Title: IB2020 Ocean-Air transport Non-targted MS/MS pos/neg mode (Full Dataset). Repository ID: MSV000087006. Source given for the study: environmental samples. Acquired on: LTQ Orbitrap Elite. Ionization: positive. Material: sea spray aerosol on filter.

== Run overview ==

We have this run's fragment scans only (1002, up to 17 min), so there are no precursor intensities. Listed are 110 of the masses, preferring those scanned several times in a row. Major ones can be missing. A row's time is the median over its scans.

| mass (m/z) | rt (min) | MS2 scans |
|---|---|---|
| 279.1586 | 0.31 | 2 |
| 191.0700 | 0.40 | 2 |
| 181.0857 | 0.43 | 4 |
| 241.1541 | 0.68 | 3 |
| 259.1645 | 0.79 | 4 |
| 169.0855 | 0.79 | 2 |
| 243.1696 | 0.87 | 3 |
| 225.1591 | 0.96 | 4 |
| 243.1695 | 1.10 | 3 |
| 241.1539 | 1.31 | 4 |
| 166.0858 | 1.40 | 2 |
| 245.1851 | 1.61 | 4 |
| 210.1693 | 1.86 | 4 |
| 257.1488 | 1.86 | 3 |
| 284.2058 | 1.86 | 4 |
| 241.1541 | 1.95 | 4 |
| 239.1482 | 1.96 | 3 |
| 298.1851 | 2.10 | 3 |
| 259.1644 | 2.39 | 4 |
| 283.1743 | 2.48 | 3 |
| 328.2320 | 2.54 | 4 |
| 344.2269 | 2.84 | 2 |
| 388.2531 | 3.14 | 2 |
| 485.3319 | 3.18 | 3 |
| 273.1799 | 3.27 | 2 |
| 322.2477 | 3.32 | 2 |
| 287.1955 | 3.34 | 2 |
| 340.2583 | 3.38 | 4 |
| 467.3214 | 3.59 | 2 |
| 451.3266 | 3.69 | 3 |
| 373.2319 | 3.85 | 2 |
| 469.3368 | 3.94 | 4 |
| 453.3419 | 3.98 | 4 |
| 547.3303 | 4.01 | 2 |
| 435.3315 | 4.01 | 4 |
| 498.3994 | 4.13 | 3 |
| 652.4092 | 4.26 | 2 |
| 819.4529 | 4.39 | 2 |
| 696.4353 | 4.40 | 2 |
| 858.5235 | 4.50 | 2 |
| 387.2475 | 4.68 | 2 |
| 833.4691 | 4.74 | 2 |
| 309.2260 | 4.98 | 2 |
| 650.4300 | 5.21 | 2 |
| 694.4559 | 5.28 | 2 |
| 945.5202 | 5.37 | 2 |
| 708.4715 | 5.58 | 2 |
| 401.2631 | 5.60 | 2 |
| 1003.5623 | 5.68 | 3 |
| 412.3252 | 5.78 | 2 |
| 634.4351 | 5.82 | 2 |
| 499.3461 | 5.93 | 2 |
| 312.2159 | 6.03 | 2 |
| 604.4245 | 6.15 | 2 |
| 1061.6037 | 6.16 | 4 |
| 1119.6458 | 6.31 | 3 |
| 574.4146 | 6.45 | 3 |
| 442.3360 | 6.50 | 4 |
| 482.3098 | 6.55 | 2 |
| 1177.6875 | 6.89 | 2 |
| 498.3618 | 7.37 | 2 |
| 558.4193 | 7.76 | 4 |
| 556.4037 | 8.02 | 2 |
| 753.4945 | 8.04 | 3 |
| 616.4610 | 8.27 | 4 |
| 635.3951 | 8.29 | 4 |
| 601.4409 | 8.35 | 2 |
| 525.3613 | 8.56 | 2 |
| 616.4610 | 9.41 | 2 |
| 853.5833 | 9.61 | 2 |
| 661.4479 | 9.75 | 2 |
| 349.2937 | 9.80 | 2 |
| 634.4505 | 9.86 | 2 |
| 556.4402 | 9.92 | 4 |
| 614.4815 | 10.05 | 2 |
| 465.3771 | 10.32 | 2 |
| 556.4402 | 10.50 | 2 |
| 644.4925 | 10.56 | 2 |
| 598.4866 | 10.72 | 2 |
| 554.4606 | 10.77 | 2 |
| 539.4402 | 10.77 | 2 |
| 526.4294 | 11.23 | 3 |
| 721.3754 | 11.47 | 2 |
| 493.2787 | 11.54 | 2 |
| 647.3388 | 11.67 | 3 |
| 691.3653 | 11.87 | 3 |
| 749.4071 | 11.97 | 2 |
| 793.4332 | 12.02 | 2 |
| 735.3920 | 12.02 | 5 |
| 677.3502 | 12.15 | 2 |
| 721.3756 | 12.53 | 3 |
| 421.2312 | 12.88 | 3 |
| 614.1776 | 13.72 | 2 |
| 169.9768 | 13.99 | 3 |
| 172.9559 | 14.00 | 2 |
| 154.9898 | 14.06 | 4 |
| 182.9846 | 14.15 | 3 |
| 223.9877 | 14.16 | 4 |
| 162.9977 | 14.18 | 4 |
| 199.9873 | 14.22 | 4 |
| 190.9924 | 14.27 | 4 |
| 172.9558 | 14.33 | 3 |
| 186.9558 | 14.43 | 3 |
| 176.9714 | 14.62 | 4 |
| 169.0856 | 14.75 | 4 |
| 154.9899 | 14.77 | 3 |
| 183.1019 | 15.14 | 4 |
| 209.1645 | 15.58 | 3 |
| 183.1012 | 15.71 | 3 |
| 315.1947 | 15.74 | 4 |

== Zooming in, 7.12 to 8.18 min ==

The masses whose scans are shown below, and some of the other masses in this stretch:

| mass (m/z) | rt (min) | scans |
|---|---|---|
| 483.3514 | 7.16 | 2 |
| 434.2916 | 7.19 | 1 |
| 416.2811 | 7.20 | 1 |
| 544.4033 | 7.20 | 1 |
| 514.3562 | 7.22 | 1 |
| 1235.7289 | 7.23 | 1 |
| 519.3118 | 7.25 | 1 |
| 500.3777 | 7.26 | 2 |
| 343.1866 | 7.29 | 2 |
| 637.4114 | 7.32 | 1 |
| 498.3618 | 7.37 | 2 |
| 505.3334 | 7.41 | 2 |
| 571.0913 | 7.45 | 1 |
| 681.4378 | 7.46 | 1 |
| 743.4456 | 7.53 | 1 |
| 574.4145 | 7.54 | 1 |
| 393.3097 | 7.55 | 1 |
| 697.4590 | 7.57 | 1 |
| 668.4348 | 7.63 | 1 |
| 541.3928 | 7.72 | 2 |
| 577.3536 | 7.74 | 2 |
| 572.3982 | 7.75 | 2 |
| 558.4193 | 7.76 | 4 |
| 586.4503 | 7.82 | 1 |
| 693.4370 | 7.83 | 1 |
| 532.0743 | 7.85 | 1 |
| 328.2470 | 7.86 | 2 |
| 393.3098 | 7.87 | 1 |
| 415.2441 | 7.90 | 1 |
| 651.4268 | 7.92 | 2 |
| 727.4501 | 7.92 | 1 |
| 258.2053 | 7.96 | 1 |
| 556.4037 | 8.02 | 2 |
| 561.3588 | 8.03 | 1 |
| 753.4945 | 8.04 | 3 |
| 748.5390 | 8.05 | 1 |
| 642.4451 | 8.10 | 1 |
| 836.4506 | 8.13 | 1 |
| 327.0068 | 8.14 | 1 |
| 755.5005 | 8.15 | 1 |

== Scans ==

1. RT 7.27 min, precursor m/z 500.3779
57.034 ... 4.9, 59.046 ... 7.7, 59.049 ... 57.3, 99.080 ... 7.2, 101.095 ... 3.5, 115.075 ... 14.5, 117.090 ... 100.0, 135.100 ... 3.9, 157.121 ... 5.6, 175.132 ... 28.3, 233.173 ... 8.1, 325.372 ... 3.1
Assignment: [M+NH4]+ of C24H50O9, probably PPG (8), CC(O)COC(C)COC(C)COC(C)COC(C)COC(C)COC(C)COC(C)CO. Confidence 0.85. Class: Organooxygen compounds.
Ranked candidates for C24H50O9 [M+NH4]+: 0.85 PPG (8), CC(O)COC(C)COC(C)COC(C)COC(C)COC(C)COC(C)COC(C)CO; 0.15 other

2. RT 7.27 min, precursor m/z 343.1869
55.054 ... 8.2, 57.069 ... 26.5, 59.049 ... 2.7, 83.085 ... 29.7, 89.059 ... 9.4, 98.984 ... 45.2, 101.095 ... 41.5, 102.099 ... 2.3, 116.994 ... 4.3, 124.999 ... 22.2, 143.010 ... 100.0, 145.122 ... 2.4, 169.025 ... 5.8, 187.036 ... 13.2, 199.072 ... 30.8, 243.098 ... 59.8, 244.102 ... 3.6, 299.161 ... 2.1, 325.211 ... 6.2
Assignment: Peaks explained: 243.098 C8H20O6P+, 143.010 C2H8O5P+. [M+H]+ of C14H31O7P; best candidate, uncertain: bis(2-butoxyethyl) 2-hydroxyethyl phosphate, CCCCOCCOP(=O)(OCCO)OCCOCCCC. Confidence 0.62. Class: Organic phosphoric acids and derivatives.
Ranked candidates for C14H31O7P [M+H]+: 0.62 bis(2-butoxyethyl) 2-hydroxyethyl phosphate, CCCCOCCOP(=O)(OCCO)OCCOCCCC; 0.05 CCCCOCCOCCOP(=O)(O)OCCOCCCC (in silico); 0.33 other

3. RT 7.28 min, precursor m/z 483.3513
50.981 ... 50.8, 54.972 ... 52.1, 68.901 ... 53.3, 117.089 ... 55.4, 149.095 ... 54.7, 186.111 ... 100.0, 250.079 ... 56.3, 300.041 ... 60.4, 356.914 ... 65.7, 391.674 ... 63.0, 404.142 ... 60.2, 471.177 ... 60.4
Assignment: Tentative composition C24H51O9+. A better scan would help confirm this.

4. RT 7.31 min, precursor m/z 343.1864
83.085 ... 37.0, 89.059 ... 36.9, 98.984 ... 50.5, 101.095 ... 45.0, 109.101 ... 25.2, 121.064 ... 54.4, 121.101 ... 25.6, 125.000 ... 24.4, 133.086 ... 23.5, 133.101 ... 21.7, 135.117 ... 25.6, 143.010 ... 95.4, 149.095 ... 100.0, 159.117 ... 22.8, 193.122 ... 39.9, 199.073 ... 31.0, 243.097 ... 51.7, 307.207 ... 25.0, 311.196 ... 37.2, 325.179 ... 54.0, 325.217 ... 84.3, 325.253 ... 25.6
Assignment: Fragments: 243.097 C8H20O6P+, 149.095 C10H13O+, 143.010 C2H8O5P+, 121.064 C8H9O+, 101.095 C6H13O+, 98.984 H4O4P+. Tentatively bis(2-butoxyethyl) 2-hydroxyethyl phosphate, CCCCOCCOP(=O)(OCCO)OCCOCCCC or a related isomer (C14H31O7P, [M+H]+). Confidence 0.50.
Ranked candidates for C14H31O7P [M+H]+: 0.32 bis(2-butoxyethyl) 2-hydroxyethyl phosphate, CCCCOCCOP(=O)(OCCO)OCCOCCCC; 0.68 other

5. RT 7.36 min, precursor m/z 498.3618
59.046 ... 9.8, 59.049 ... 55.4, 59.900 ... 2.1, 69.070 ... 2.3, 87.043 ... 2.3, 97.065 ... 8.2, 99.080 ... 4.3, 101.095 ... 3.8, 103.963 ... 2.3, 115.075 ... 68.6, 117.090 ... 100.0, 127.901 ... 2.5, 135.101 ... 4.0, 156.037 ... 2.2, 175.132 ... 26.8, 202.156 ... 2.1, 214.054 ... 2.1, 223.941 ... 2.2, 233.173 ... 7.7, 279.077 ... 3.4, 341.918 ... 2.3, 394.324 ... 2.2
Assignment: C24H52NO9+; most likely C24H48O9 as [M+NH4]+. No structure assigned. Confidence 0.85. Class: Organooxygen compounds.

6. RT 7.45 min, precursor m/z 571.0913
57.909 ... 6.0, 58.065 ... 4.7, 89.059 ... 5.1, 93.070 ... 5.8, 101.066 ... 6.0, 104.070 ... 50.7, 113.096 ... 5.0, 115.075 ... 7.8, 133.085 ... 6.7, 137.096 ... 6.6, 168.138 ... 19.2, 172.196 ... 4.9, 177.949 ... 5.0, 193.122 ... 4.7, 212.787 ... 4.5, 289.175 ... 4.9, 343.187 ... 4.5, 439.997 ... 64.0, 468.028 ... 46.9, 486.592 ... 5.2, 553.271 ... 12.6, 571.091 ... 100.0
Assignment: Low-mass fragments fit 168.138 C10H18NO+, 137.096 C9H13O+, 115.075 C6H11O2+, 104.070 C4H10NO2+, 93.070 C7H9+.

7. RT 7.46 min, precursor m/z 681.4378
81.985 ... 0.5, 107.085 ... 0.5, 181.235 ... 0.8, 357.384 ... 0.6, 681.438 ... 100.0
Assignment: Tentative composition C32H66NaO13+. This ion alone may not settle the call.

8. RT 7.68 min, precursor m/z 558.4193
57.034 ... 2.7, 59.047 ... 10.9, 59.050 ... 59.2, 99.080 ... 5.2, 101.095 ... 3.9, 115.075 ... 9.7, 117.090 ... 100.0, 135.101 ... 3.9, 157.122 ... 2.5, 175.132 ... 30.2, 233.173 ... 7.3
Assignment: [M+NH4]+ of C27H56O10, probably PPG (9), CC(O)COC(C)COC(C)COC(C)COC(C)COC(C)COC(C)COC(C)COC(C)CO. Confidence 0.70. Class: Organooxygen compounds.
Ranked candidates for C27H56O10 [M+NH4]+: 0.70 PPG (9), CC(O)COC(C)COC(C)COC(C)COC(C)COC(C)COC(C)COC(C)COC(C)CO; 0.30 other

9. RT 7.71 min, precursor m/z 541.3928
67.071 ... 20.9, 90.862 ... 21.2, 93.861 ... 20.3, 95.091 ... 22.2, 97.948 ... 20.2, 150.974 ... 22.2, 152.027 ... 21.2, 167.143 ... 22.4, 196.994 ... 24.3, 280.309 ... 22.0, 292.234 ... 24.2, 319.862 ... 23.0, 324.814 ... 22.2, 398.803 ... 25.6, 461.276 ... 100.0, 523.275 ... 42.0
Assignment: The ion is C27H57O10+. A better scan would help confirm this.

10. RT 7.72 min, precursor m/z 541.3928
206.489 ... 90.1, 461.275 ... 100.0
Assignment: The ion is C27H57O10+. A better scan would help confirm this.

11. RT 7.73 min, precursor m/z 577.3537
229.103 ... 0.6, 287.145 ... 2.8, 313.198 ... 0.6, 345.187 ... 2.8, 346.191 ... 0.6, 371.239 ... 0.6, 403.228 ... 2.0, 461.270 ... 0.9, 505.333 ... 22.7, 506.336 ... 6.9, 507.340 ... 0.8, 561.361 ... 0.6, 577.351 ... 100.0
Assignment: C27H54NaO11+; most likely C27H54O11 as [M+Na]+. No structure assigned. A better scan would help confirm this. Confidence 0.81.
Ranked candidates for C27H54O11 [M+Na]+: 0.23 CC(O)COC(C)COC(C)COC(C)COC(C)COC(C)COC(C)COC(C)COCCC(=O)O; 0.22 CCCCCCCCOCCOCCOCCOCCOCCOCCOCCOCCOCCC(=O)O; 0.55 other

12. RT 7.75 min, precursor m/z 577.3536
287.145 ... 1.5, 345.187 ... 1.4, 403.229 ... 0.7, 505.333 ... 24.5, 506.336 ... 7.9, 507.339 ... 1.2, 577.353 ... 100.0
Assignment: C27H54NaO11+; most likely C27H54O11 as [M+Na]+. No structure assigned. A better scan would help confirm this. Confidence 0.81.
Ranked candidates for C27H54O11 [M+Na]+: 0.23 CC(O)COC(C)COC(C)COC(C)COC(C)COC(C)COC(C)COC(C)COCCC(=O)O; 0.22 CCCCCCCCOCCOCCOCCOCCOCCOCCOCCOCCOCCC(=O)O; 0.55 other

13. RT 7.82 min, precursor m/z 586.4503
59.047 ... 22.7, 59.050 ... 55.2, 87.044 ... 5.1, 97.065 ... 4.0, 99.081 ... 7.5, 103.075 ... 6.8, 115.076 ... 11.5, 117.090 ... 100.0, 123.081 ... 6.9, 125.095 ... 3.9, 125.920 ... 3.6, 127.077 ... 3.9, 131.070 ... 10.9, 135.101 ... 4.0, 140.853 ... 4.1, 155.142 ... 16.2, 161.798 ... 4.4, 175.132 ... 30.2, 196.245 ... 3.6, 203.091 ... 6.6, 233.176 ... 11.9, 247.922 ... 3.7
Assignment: Assigned ions: 175.132 C9H19O3+, 155.142 C10H19O+, 117.090 C6H13O2+, 59.050 C3H7O+. C29H64NO10+; most likely C29H60O10 as [M+NH4]+. No structure assigned. Confidence 0.70.
Ranked candidates for C29H60O10 [M+NH4]+: 0.07 CCOCC(C)OCC(C)OCC(C)OCC(C)OCC(C)OCC(C)OCC(C)OCC(C)OCC(C)O; 0.07 CCOC(C)COC(C)COC(C)COC(C)COC(C)COC(C)COC(C)COC(C)COC(C)CO; 0.86 other

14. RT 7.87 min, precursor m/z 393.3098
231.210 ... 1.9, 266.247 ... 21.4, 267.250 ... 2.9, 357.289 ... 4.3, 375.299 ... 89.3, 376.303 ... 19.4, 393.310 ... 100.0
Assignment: The ion is C23H41N2O3+. Confidence 0.99.

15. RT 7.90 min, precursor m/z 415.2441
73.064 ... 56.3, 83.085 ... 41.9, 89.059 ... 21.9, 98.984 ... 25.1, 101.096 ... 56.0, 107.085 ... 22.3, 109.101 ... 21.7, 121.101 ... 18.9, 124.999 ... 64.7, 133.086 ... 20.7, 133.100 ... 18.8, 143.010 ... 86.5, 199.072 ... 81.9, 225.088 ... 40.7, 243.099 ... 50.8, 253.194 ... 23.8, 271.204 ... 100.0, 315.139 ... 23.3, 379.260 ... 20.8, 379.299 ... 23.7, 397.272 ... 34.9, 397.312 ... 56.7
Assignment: Assigned product ions: 199.072 C6H16O5P+, 143.010 C2H8O5P+, 124.999 C2H6O4P+. The ion is C18H40O8P+. Confidence 0.99. Class: Organic phosphoric acids and derivatives.

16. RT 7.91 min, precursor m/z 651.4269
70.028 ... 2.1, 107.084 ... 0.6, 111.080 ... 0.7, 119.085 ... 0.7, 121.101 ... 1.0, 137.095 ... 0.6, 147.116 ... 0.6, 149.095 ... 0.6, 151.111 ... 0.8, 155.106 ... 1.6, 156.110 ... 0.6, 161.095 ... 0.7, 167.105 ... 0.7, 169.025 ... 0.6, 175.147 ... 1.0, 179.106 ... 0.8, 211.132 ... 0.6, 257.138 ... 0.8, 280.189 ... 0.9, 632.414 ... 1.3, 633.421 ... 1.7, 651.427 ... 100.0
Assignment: C31H64NaO12+; most likely C31H64O12 as [M+Na]+. No structure assigned. This ion alone may not settle the call. Confidence 0.89.

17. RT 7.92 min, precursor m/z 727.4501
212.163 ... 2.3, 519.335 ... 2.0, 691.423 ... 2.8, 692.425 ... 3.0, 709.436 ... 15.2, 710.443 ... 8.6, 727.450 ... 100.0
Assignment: C41H63N2O9+; most likely C41H62N2O9 as [M+H]+. No structure assigned.

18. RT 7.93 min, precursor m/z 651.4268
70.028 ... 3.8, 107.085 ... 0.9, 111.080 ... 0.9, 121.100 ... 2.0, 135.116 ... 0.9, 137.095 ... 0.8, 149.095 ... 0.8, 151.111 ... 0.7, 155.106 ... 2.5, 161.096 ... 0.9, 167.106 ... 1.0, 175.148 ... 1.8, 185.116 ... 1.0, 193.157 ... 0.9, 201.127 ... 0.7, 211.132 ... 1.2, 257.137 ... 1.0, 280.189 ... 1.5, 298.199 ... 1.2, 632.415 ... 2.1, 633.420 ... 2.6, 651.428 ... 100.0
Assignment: C31H64NaO12+; most likely C31H64O12 as [M+Na]+. No structure assigned. This ion alone may not settle the call. Confidence 0.88.

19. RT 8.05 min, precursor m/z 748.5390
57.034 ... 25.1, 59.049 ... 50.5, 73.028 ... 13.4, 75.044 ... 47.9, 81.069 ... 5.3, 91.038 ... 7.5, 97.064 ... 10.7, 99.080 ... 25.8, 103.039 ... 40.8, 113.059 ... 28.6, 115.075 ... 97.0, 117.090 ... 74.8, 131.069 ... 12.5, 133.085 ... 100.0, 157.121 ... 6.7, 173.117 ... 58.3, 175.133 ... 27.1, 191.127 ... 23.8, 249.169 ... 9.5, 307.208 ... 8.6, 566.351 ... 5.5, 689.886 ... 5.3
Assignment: Fragment formulas: 173.117 C9H17O3+, 133.085 C6H13O3+, 117.090 C6H13O2+, 115.075 C6H11O2+. C36H78NO14+; most likely C36H74O14 as [M+NH4]+. No structure assigned. Confidence 0.78.

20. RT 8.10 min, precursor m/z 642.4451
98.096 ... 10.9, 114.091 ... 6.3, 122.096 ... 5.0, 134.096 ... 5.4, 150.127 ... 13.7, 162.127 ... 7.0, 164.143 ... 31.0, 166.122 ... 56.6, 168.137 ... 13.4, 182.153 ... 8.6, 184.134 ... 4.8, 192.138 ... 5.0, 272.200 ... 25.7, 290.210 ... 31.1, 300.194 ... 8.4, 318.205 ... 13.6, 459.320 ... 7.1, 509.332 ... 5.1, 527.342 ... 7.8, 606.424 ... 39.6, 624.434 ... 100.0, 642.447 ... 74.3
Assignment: Losses from the precursor: H2O to 624.434, 2 H2O to 606.424. Tentative composition C37H60N3O6+. Confidence 0.80.

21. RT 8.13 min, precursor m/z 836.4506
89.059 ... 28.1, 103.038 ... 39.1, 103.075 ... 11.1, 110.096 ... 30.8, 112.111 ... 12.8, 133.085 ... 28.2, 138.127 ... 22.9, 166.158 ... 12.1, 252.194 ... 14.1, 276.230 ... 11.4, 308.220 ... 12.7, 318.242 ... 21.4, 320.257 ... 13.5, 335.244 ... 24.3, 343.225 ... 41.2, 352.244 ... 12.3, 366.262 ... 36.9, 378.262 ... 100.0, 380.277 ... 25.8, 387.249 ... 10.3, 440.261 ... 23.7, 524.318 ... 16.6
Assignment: Low-mass fragments fit 138.127 C9H16N+, 133.085 C6H13O3+, 110.096 C7H12N+, 103.038 C4H7O3+, 89.059 C4H9O2+.

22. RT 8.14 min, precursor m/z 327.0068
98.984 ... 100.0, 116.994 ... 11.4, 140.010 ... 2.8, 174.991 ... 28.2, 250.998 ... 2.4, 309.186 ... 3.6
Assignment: Tentative composition C9H19Cl3O4P+. Confidence 0.88. Class: Organic phosphoric acids and derivatives.

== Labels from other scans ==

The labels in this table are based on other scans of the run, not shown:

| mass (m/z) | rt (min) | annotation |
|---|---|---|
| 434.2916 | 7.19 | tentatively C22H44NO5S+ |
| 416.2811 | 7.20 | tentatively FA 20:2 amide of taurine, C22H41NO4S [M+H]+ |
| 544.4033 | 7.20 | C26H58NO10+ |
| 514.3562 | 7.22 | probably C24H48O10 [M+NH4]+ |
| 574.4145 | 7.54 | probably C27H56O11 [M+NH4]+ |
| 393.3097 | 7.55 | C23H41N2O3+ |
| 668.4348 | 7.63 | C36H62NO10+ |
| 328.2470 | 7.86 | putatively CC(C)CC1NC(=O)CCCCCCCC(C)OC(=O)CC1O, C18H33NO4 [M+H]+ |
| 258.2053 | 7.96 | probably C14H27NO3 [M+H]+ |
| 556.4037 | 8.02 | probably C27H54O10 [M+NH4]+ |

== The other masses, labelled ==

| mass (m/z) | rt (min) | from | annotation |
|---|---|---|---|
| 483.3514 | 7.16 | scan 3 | tentatively C24H51O9+ |
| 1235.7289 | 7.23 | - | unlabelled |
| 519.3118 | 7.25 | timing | probably [M+Na]+ of the molecule that gives 514.3562 (C24H48O10) |
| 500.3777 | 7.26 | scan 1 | likely PPG (8), C24H50O9 [M+NH4]+, usually a lab contaminant |
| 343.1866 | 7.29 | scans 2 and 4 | tentatively bis(2-butoxyethyl) 2-hydroxyethyl phosphate, C14H31O7P [M+H]+, usually a lab contaminant |
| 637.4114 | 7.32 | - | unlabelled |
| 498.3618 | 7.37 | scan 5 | probably C24H48O9 [M+NH4]+ |
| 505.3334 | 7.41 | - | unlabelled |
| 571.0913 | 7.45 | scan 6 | unlabelled |
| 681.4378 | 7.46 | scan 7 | tentatively C32H66NaO13+ |
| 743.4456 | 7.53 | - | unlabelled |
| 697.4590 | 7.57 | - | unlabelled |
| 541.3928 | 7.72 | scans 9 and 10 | probably C27H57O10+ |
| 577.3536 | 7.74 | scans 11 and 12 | probably C27H54O11 [M+Na]+ |
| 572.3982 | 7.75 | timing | probably [M+NH4]+ of the molecule that gives 577.3536 (C27H54O11) |
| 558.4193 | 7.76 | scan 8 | likely PPG (9), C27H56O10 [M+NH4]+, usually a lab contaminant |
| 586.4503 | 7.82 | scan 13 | probably C29H60O10 [M+NH4]+ |
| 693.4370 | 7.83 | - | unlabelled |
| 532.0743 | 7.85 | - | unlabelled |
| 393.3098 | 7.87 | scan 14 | C23H41N2O3+ |
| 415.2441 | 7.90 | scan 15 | C18H40O8P+ |
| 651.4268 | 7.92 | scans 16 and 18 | probably C31H64O12 [M+Na]+ |
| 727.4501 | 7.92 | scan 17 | probably C41H62N2O9 [M+H]+ |
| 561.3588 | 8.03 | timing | probably [M+Na]+ of the molecule that gives 556.4037 (C27H54O10) |
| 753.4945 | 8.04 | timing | probably [M+Na]+ of the molecule that gives 748.5390 (C36H74O14) |
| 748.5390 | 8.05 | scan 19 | probably C36H74O14 [M+NH4]+ |
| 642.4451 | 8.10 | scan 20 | tentatively C37H60N3O6+ |
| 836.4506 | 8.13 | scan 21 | unlabelled |
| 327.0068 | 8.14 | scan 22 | tentatively C9H19Cl3O4P+ |
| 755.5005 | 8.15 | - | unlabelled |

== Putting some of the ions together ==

- At 7.22 min, 2 masses probably come from one molecule, C24H48O10: 514.3562 [M+NH4]+ and 519.3118 [M+Na]+.
- At 7.74 min, 2 masses probably come from one molecule, C27H54O11: 577.3536 [M+Na]+ and 572.3982 [M+NH4]+.
- At 8.02 min, 2 masses probably come from one molecule, C27H54O10: 556.4037 [M+NH4]+ and 561.3588 [M+Na]+.
- At 8.05 min, 2 masses probably come from one molecule, C36H74O14: 748.5390 [M+NH4]+ and 753.4945 [M+Na]+.